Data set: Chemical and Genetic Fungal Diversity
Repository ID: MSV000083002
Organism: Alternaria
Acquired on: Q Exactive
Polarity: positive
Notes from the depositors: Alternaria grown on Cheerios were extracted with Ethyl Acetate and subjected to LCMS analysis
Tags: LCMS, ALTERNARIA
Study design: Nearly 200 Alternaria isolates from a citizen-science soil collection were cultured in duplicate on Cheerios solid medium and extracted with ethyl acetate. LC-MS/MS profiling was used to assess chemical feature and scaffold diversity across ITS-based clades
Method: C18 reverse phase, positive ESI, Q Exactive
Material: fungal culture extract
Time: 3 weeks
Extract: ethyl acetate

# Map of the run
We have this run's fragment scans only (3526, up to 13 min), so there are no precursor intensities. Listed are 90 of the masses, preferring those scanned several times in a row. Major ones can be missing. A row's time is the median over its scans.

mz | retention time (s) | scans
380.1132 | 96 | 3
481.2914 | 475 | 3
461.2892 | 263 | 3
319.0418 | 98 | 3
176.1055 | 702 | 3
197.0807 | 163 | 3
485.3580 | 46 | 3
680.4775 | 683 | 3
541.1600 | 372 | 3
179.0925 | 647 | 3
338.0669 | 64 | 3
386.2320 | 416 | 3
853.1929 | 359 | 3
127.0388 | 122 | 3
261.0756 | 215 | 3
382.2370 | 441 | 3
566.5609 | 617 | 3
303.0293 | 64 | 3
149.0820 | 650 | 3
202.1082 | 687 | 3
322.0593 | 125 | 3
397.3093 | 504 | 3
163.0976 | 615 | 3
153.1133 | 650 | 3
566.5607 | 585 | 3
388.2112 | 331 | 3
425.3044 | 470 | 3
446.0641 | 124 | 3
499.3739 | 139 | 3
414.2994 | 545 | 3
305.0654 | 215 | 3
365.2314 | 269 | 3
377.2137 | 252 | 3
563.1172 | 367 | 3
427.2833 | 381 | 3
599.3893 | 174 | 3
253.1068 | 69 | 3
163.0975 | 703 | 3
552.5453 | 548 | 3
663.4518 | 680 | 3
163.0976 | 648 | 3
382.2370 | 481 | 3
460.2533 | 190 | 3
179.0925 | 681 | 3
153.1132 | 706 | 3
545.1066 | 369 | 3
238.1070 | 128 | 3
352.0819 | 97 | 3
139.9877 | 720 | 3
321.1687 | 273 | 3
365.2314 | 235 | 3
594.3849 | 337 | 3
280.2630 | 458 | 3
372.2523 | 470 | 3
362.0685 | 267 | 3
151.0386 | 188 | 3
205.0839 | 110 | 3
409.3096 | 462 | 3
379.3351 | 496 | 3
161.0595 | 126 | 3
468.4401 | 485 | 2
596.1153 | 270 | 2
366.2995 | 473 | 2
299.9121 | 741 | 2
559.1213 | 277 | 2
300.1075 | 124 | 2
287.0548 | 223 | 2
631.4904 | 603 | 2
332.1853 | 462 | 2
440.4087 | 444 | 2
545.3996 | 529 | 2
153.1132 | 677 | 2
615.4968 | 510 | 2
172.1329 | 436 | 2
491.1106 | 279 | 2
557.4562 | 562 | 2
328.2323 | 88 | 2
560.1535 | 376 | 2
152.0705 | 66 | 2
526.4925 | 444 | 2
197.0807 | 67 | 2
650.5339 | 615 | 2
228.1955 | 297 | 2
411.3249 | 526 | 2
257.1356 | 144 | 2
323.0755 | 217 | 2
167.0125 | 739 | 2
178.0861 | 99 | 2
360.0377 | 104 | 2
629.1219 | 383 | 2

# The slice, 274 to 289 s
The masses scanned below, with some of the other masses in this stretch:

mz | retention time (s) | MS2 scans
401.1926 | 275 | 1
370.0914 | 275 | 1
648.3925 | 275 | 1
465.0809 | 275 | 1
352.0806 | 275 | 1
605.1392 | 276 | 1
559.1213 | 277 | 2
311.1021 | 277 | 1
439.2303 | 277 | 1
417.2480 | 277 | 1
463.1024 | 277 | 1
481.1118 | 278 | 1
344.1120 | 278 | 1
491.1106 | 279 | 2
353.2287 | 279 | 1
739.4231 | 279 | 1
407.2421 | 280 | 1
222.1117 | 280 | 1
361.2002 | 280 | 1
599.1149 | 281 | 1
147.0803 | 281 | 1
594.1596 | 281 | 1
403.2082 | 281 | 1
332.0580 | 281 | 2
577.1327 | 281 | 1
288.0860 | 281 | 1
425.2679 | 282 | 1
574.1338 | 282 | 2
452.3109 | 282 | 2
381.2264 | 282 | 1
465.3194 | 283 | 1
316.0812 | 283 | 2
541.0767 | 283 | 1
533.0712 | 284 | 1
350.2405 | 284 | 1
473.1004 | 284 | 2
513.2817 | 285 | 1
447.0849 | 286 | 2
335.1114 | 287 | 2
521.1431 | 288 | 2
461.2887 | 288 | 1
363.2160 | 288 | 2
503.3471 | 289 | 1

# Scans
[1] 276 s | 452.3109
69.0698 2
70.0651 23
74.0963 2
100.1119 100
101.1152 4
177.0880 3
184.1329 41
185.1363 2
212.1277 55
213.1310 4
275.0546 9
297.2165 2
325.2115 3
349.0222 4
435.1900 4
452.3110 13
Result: C24H42N3O5+; most likely C24H41N3O5 as [M+H]+. No structure assigned.
Peak assignments:
70.0651: C4H8N+
100.1119: C6H14N+
184.1329: C10H18NO2+
212.1277: C11H18NO3+
452.3110: C24H42N3O5+ (precursor)

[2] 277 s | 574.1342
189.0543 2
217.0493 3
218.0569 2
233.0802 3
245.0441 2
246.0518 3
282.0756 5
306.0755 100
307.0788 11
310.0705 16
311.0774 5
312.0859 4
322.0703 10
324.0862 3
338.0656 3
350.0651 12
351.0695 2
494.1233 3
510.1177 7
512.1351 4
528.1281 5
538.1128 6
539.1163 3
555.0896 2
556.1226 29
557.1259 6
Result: C30H24NO11+; most likely C30H23NO11 as [M+H]+. No structure assigned.
Peak assignments:
282.0756: C16H12NO4+
306.0755: C18H12NO4+
310.0705: C17H12NO5+
312.0859: C17H14NO5+
322.0703: C18H12NO5+
350.0651: C19H12NO6+
510.1177: C29H20NO8+ (loss of CH2O2 + H2O)
528.1281: C29H22NO9+ (loss of CH2O2)
538.1128: C30H20NO9+ (loss of 2 H2O)
556.1226: C30H22NO10+ (loss of H2O)

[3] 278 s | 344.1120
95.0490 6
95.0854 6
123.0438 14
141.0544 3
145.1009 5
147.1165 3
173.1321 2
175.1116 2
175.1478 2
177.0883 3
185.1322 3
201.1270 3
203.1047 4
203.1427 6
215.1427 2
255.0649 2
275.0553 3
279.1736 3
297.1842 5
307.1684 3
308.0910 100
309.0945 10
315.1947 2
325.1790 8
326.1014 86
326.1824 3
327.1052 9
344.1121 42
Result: C18H18NO6+; most likely C18H17NO6 as [M+H]+. No structure assigned.
Peak assignments:
95.0490: C6H7O+
95.0854: C7H11+
123.0438: C7H7O2+
145.1009: C11H13+
308.0910: C18H14NO4+ (loss of 2 H2O)
326.1014: C18H16NO5+ (loss of H2O)
344.1121: C18H18NO6+ (precursor)

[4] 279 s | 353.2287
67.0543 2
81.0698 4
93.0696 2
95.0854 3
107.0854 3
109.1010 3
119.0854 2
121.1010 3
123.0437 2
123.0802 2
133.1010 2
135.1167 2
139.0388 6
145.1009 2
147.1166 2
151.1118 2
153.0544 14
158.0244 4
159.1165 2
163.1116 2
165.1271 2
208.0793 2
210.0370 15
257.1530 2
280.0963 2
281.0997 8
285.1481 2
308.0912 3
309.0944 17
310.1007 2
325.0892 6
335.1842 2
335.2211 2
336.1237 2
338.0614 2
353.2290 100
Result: Tentative composition C18H34NaO5+. A better scan would help confirm this.

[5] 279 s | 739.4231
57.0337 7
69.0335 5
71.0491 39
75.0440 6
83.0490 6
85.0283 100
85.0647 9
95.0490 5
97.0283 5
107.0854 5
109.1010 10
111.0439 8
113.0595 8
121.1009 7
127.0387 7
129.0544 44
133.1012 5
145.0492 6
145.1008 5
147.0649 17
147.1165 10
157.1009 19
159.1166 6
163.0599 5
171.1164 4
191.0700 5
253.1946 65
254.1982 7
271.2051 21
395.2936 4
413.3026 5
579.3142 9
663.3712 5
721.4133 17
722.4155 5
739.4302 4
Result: Tentatively CC1OC(OC2C(OC3CCC4(C)C(=CCC5C4CCC4(C)C5CC5OC6(CCC(CO)CO6)C(C)C54)C3)OC(CO)C(O)C2O)C(O)C(O)C1O or a related isomer (C39H62O13, [M+H]+). Class: Steroids and steroid derivatives.
Peak assignments:
57.0337: C3H5O+
69.0335: C4H5O+
71.0491: C4H7O+
75.0440: C3H7O2+
83.0490: C5H7O+
85.0283: C4H5O2+
85.0647: C5H9O+
95.0490: C6H7O+
97.0283: C5H5O2+
107.0854: C8H11+
109.1010: C8H13+
111.0439: C6H7O2+
113.0595: C6H9O2+
121.1009: C9H13+
127.0387: C6H7O3+
129.0544: C6H9O3+
133.1012: C10H13+
145.0492: C6H9O4+
145.1008: C11H13+
147.0649: C6H11O4+
147.1165: C11H15+
157.1009: C12H13+
159.1166: C12H15+
163.0599: C6H11O5+
171.1164: C13H15+
191.0700: C11H11O3+
253.1946: C19H25+
271.2051: C19H27O+
395.2936: C27H39O2+
579.3142: C31H47O10+
663.3712: C36H55O11+ (loss of C3H8O2)
721.4133: C39H61O12+ (loss of H2O)
739.4302: C39H63O13+ (precursor)

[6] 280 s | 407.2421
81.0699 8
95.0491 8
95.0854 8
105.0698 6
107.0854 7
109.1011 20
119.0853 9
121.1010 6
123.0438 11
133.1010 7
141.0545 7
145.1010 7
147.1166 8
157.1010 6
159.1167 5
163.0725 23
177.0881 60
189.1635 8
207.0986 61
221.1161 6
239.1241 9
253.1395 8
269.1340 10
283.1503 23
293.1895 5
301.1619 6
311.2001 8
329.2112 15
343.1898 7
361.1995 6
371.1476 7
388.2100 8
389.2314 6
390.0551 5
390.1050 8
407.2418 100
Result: The ion is C23H35O6+. A better scan would help confirm this. Much of the strong signal is not assigned to this ion.

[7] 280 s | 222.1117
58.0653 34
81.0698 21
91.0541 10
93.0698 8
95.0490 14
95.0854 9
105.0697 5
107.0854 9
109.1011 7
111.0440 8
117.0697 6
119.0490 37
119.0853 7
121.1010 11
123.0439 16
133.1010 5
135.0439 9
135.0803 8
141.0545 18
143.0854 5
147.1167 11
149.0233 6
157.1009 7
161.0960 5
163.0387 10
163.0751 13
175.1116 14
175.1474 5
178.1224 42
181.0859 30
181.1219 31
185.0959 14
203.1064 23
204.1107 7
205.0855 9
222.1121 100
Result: The ion is C12H16NO3+.
Peak assignments:
58.0653: C3H8N+
81.0698: C6H9+
91.0541: C7H7+
93.0698: C7H9+
95.0490: C6H7O+
95.0854: C7H11+
105.0697: C8H9+
107.0854: C8H11+
109.1011: C8H13+
111.0440: C6H7O2+
117.0697: C9H9+
119.0490: C8H7O+
119.0853: C9H11+
121.1010: C9H13+
123.0439: C7H7O2+ (loss of C5H9NO)
133.1010: C10H13+ (loss of C2H3NO3)
135.0439: C8H7O2+ (loss of C4H9NO)
135.0803: C9H11O+ (loss of C3H5NO2)
141.0545: C7H9O3+ (loss of C5H7N)
143.0854: C11H11+ (loss of CH5NO3)
147.1167: C11H15+ (loss of CHNO3)
149.0233: C8H5O3+ (loss of C4H11N)
161.0960: C11H13O+ (loss of CH3NO2)
163.0387: C9H7O3+ (loss of C3H9N)
163.0751: C10H11O2+ (loss of C2H5NO)
178.1224: C11H16NO+ (loss of CO2)
181.0859: C10H13O3+ (loss of C2H3N)
205.0855: C12H13O3+ (loss of NH3)
222.1121: C12H16NO3+ (precursor)

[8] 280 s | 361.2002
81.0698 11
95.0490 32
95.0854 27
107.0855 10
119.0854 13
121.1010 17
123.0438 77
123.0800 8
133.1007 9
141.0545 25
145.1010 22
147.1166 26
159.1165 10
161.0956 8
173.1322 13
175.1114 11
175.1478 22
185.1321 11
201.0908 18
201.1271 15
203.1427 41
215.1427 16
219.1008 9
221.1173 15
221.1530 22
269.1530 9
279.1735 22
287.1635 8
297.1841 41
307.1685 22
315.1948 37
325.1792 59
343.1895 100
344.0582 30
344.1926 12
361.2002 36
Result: The ion is C21H29O5+. Class: Prenol lipids.
Peak assignments:
81.0698: C6H9+
95.0490: C6H7O+
95.0854: C7H11+
107.0855: C8H11+
119.0854: C9H11+
121.1010: C9H13+
123.0438: C7H7O2+
123.0800: C8H11O+
133.1007: C10H13+
141.0545: C7H9O3+
145.1010: C11H13+
147.1166: C11H15+
159.1165: C12H15+
161.0956: C11H13O+
173.1322: C13H17+
175.1114: C12H15O+
175.1478: C13H19+
185.1321: C14H17+
201.0908: C13H13O2+
201.1271: C14H17O+
203.1427: C14H19O+
215.1427: C15H19O+
219.1008: C13H15O3+
221.1173: C13H17O3+
221.1530: C14H21O2+
269.1530: C18H21O2+ (loss of C3H8O3)
279.1735: C20H23O+
287.1635: C18H23O3+ (loss of C3H6O2)
297.1841: C20H25O2+ (loss of CH2O2 + H2O)
307.1685: C21H23O2+ (loss of 3 H2O)
315.1948: C20H27O3+ (loss of CH2O2)
325.1792: C21H25O3+ (loss of 2 H2O)
343.1895: C21H27O4+ (loss of H2O)
361.2002: C21H29O5+ (precursor)

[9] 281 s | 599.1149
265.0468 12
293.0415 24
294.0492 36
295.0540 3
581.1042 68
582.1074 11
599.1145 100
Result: C30H24NaO12+; most likely C30H24O12 as [M+Na]+. No structure assigned.
Peak assignments:
265.0468: C14H10NaO4+
293.0415: C15H10NaO5+
294.0492: C15H11NaO5+•
581.1042: C30H22NaO11+ (loss of H2O)
599.1145: C30H24NaO12+ (precursor)

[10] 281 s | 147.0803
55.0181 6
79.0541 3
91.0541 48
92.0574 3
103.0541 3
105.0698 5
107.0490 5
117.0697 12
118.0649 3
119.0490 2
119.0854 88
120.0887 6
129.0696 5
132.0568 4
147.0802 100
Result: The ion is C10H11O+.
Peak assignments:
55.0181: C3H3O+ (loss of C7H8)
91.0541: C7H7+ (loss of C3H4O)
105.0698: C8H9+ (loss of C2H2O)
107.0490: C7H7O+ (loss of C3H4)
117.0697: C9H9+ (loss of CH2O)
119.0854: C9H11+ (loss of CO)
129.0696: C10H9+ (loss of H2O)
147.0802: C10H11O+ (precursor)

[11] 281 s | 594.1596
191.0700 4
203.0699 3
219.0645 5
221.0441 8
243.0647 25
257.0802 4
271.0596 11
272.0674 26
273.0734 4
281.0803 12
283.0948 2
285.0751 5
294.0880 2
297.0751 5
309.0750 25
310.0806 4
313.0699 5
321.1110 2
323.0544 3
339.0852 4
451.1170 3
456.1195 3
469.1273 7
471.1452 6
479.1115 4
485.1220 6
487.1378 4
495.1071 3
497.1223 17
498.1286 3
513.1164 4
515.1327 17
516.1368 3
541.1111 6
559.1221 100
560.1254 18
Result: Elutes with scan 9, and the two masses fit one molecule, C30H24O12, as [M+Na]+ there and [M+NH4]+ here. So this ion is probably C30H28NO12+.
Candidates for C30H24O12 [M+NH4]+, with the chance of each:
COc1cc(O)c2c(c1)C1=C(c3c(O)c(O)cc(C)c3-c3cc(OC)cc(O)c3C(=O)O)C(=O)C(O)=CC1(C)OC2=O (0.20)
COc1cc(O)c2c(c1)C1=CC(=O)C3(O)Oc4c(O)cc(C)c(-c5cc(OC)cc(O)c5C(=O)O)c4C3C1(C)OC2=O (in silico) (0.03)
something else (0.77)
Peak assignments:
219.0645: C12H11O4+
221.0441: C11H9O5+
243.0647: C14H11O4+
271.0596: C15H11O5+
272.0674: C15H12O5+•
281.0803: C17H13O4+
285.0751: C16H13O5+
297.0751: C17H13O5+
309.0750: C18H13O5+
313.0699: C17H13O6+
339.0852: C19H15O6+
469.1273: C28H21O7+
485.1220: C28H21O8+
497.1223: C29H21O8+
515.1327: C29H23O9+ (loss of CH5NO3)
541.1111: C30H21O10+ (loss of 2 H2O + NH3)
559.1221: C30H23O11+ (loss of H2O + NH3)

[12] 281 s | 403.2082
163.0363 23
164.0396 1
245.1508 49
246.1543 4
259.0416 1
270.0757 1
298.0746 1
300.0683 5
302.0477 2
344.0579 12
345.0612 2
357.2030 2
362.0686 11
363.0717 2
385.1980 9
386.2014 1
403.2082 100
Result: C21H32NaO6+; most likely C21H32O6 as [M+Na]+. No structure assigned.
Peak assignments:
163.0363: C7H8NaO3+
245.1508: C14H22NaO2+
385.1980: C21H30NaO5+ (loss of H2O)
403.2082: C21H32NaO6+ (precursor)

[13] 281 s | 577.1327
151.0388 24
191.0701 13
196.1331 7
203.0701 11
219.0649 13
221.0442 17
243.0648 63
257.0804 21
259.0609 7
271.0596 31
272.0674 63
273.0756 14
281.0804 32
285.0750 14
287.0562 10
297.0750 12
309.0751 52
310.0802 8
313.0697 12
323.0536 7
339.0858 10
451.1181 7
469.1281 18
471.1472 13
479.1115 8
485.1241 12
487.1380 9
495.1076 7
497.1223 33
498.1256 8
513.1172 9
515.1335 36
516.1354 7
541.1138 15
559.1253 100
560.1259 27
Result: Appears at about the same time as scan 9, and the two masses fit one molecule, C30H24O12, as [M+Na]+ there and [M+H]+ here. So this ion is probably C30H25O12+.
Peak assignments:
151.0388: C8H7O3+
191.0701: C11H11O3+
203.0701: C12H11O3+
219.0649: C12H11O4+
221.0442: C11H9O5+
243.0648: C14H11O4+
257.0804: C15H13O4+
271.0596: C15H11O5+
272.0674: C15H12O5+•
273.0756: C15H13O5+
281.0804: C17H13O4+
285.0750: C16H13O5+
297.0750: C17H13O5+
309.0751: C18H13O5+
313.0697: C17H13O6+
323.0536: C18H11O6+
339.0858: C19H15O6+
451.1181: C28H19O6+
469.1281: C28H21O7+
479.1115: C29H19O7+
487.1380: C28H23O8+ (loss of C2H2O4)
495.1076: C29H19O8+
497.1223: C29H21O8+ (loss of CH4O4)
513.1172: C29H21O9+ (loss of CH2O2 + H2O)
515.1335: C29H23O9+ (loss of CH2O3)
541.1138: C30H21O10+ (loss of 2 H2O)

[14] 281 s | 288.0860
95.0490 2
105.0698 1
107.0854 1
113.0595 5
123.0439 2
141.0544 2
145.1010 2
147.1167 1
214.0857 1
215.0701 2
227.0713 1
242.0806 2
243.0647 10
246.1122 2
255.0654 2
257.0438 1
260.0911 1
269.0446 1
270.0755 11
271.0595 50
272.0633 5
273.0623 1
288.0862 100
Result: The ion is C15H14NO5+.
Peak assignments:
95.0490: C6H7O+
113.0595: C6H9O2+
141.0544: C7H9O3+
242.0806: C14H12NO3+ (loss of CH2O2)
243.0647: C14H11O4+ (loss of CH3NO)
270.0755: C15H12NO4+ (loss of H2O)
271.0595: C15H11O5+ (loss of NH3)
288.0862: C15H14NO5+ (precursor)

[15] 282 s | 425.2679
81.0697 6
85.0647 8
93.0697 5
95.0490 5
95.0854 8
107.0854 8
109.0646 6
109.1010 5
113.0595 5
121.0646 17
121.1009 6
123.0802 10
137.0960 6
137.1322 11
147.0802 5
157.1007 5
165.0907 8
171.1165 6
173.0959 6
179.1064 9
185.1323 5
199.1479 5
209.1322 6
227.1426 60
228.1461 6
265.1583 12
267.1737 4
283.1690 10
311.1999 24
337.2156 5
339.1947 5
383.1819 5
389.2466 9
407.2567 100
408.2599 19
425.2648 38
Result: The ion is C27H37O4+.
Peak assignments:
81.0697: C6H9+
85.0647: C5H9O+
93.0697: C7H9+
95.0490: C6H7O+
95.0854: C7H11+
107.0854: C8H11+
109.0646: C7H9O+
109.1010: C8H13+
113.0595: C6H9O2+
121.0646: C8H9O+
121.1009: C9H13+
123.0802: C8H11O+
137.0960: C9H13O+
137.1322: C10H17+
147.0802: C10H11O+
157.1007: C12H13+
165.0907: C10H13O2+
171.1165: C13H15+
173.0959: C12H13O+
179.1064: C11H15O2+
185.1323: C14H17+
199.1479: C15H19+
209.1322: C16H17+
227.1426: C16H19O+
265.1583: C19H21O+
267.1737: C19H23O+
283.1690: C19H23O2+
311.1999: C21H27O2+
337.2156: C23H29O2+ (loss of C4H8O2)
339.1947: C22H27O3+ (loss of C5H10O)
389.2466: C27H33O2+ (loss of 2 H2O)
407.2567: C27H35O3+ (loss of H2O)
425.2648: C27H37O4+ (precursor)

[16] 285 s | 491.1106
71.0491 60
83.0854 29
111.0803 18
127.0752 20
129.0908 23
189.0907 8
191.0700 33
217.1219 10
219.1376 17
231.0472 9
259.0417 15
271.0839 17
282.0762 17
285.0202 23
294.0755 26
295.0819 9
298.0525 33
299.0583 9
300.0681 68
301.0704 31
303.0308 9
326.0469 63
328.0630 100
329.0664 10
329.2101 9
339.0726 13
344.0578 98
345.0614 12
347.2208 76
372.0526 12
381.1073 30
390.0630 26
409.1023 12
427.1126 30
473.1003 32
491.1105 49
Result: Reads as iron adduct ion (FeC15H33NO11S+).

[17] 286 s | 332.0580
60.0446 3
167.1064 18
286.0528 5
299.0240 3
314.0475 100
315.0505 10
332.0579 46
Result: Tentative composition C16H14NO5S+.
Candidates for C16H13NO5S [M+H]+, with the chance of each:
Altenusinoide B, COc1cc(O)c(C(=O)O)c(-c2cc(O)c3ncsc3c2C)c1 (0.16)
Altenusinoide A, COc1cc(O)c(C(=O)O)c(-c2c(C)cc(O)c3ncsc23)c1 (0.10)
something else (0.74)
Peak assignments:
286.0528: C15H12NO3S+ (loss of CH2O2)
314.0475: C16H12NO4S+ (loss of H2O)
332.0579: C16H14NO5S+ (precursor)

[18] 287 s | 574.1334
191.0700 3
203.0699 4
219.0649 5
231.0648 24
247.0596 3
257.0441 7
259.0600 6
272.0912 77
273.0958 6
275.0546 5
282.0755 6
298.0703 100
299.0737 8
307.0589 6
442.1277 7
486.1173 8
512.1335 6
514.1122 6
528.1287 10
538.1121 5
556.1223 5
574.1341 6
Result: The ion is C30H24NO11+.
Peak assignments:
203.0699: C12H11O3+
219.0649: C12H11O4+
231.0648: C13H11O4+
257.0441: C14H9O5+
259.0600: C14H11O5+
272.0912: C15H14NO4+
275.0546: C14H11O6+
282.0755: C16H12NO4+
298.0703: C16H12NO5+
307.0589: C18H11O5+
442.1277: C26H20NO6+
486.1173: C27H20NO8+ (loss of C3H4O3)
512.1335: C29H22NO8+ (loss of CH2O3)
514.1122: C28H20NO9+ (loss of C2H4O2)
528.1287: C29H22NO9+ (loss of CH2O2)
538.1121: C30H20NO9+ (loss of 2 H2O)
556.1223: C30H22NO10+ (loss of H2O)
574.1341: C30H24NO11+ (precursor)

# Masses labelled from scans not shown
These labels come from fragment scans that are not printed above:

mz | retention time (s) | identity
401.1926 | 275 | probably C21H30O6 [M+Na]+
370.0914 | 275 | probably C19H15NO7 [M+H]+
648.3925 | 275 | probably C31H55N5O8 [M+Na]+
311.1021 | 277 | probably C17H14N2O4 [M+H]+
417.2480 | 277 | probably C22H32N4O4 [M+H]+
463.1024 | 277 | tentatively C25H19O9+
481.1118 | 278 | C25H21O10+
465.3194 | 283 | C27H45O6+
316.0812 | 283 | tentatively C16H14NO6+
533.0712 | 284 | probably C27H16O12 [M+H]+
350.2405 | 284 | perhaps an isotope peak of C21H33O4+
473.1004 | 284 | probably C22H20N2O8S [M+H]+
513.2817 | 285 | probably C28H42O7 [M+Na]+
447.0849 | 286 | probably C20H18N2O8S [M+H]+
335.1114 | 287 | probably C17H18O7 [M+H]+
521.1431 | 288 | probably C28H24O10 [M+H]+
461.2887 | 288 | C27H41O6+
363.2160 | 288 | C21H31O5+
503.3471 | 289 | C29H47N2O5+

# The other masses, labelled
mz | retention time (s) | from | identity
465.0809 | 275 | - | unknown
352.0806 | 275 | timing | probably [M+H-H2O]+ of the molecule that gives 370.0914 (C19H15NO7)
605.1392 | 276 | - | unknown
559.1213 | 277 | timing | probably [M+H-H2O]+ of the molecule that gives 594.1596 (C30H24O12)
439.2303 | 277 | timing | probably [M+Na]+ of the molecule that gives 417.2480 (C22H32N4O4)
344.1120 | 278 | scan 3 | probably C18H17NO6 [M+H]+
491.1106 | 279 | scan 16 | probably an iron adduct ion
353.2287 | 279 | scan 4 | tentatively C18H34NaO5+
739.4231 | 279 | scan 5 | tentatively CC1OC(OC2C(OC3CCC4(C)C(=CCC5C4CCC4(C)C5CC5OC6(CCC(CO)CO6)C(C)C54)C3)OC(CO)C(O)C2O)C(O)C(O)C1O or an isomer, C39H62O13 [M+H]+
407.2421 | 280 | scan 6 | probably C23H35O6+ (the spectrum may be mixed)
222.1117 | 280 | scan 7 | C12H16NO3+
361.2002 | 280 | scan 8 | C21H29O5+
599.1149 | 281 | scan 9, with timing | probably [M+Na]+ of the molecule that gives 594.1596 (C30H24O12)
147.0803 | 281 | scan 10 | C10H11O+
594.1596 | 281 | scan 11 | probably C30H24O12 [M+NH4]+
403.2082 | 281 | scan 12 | probably C21H32O6 [M+Na]+
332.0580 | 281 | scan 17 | tentatively C16H14NO5S+
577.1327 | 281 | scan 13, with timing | probably [M+H]+ of the molecule that gives 594.1596 (C30H24O12)
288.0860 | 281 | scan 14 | C15H14NO5+
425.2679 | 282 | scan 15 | C27H37O4+
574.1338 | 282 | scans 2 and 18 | probably C30H23NO11 [M+H]+
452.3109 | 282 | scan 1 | probably C24H41N3O5 [M+H]+
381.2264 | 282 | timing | probably [M+H]+ of the molecule that gives 403.2082 (C21H32O6)
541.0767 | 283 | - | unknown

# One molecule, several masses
- At 275 s, 2 masses probably come from one molecule, C19H15NO7: 370.0914 [M+H]+ and 352.0806 [M+H-H2O]+.
- At 277 s, 2 masses probably come from one molecule, C22H32N4O4: 417.2480 [M+H]+ and 439.2303 [M+Na]+.
- At 281 s, 4 masses probably come from one molecule, C30H24O12: 594.1596 [M+NH4]+, 577.1327 [M+H]+, 599.1149 [M+Na]+ and 559.1213 [M+H-H2O]+.
- At 281 s, 2 masses probably come from one molecule, C21H32O6: 403.2082 [M+Na]+ and 381.2264 [M+H]+.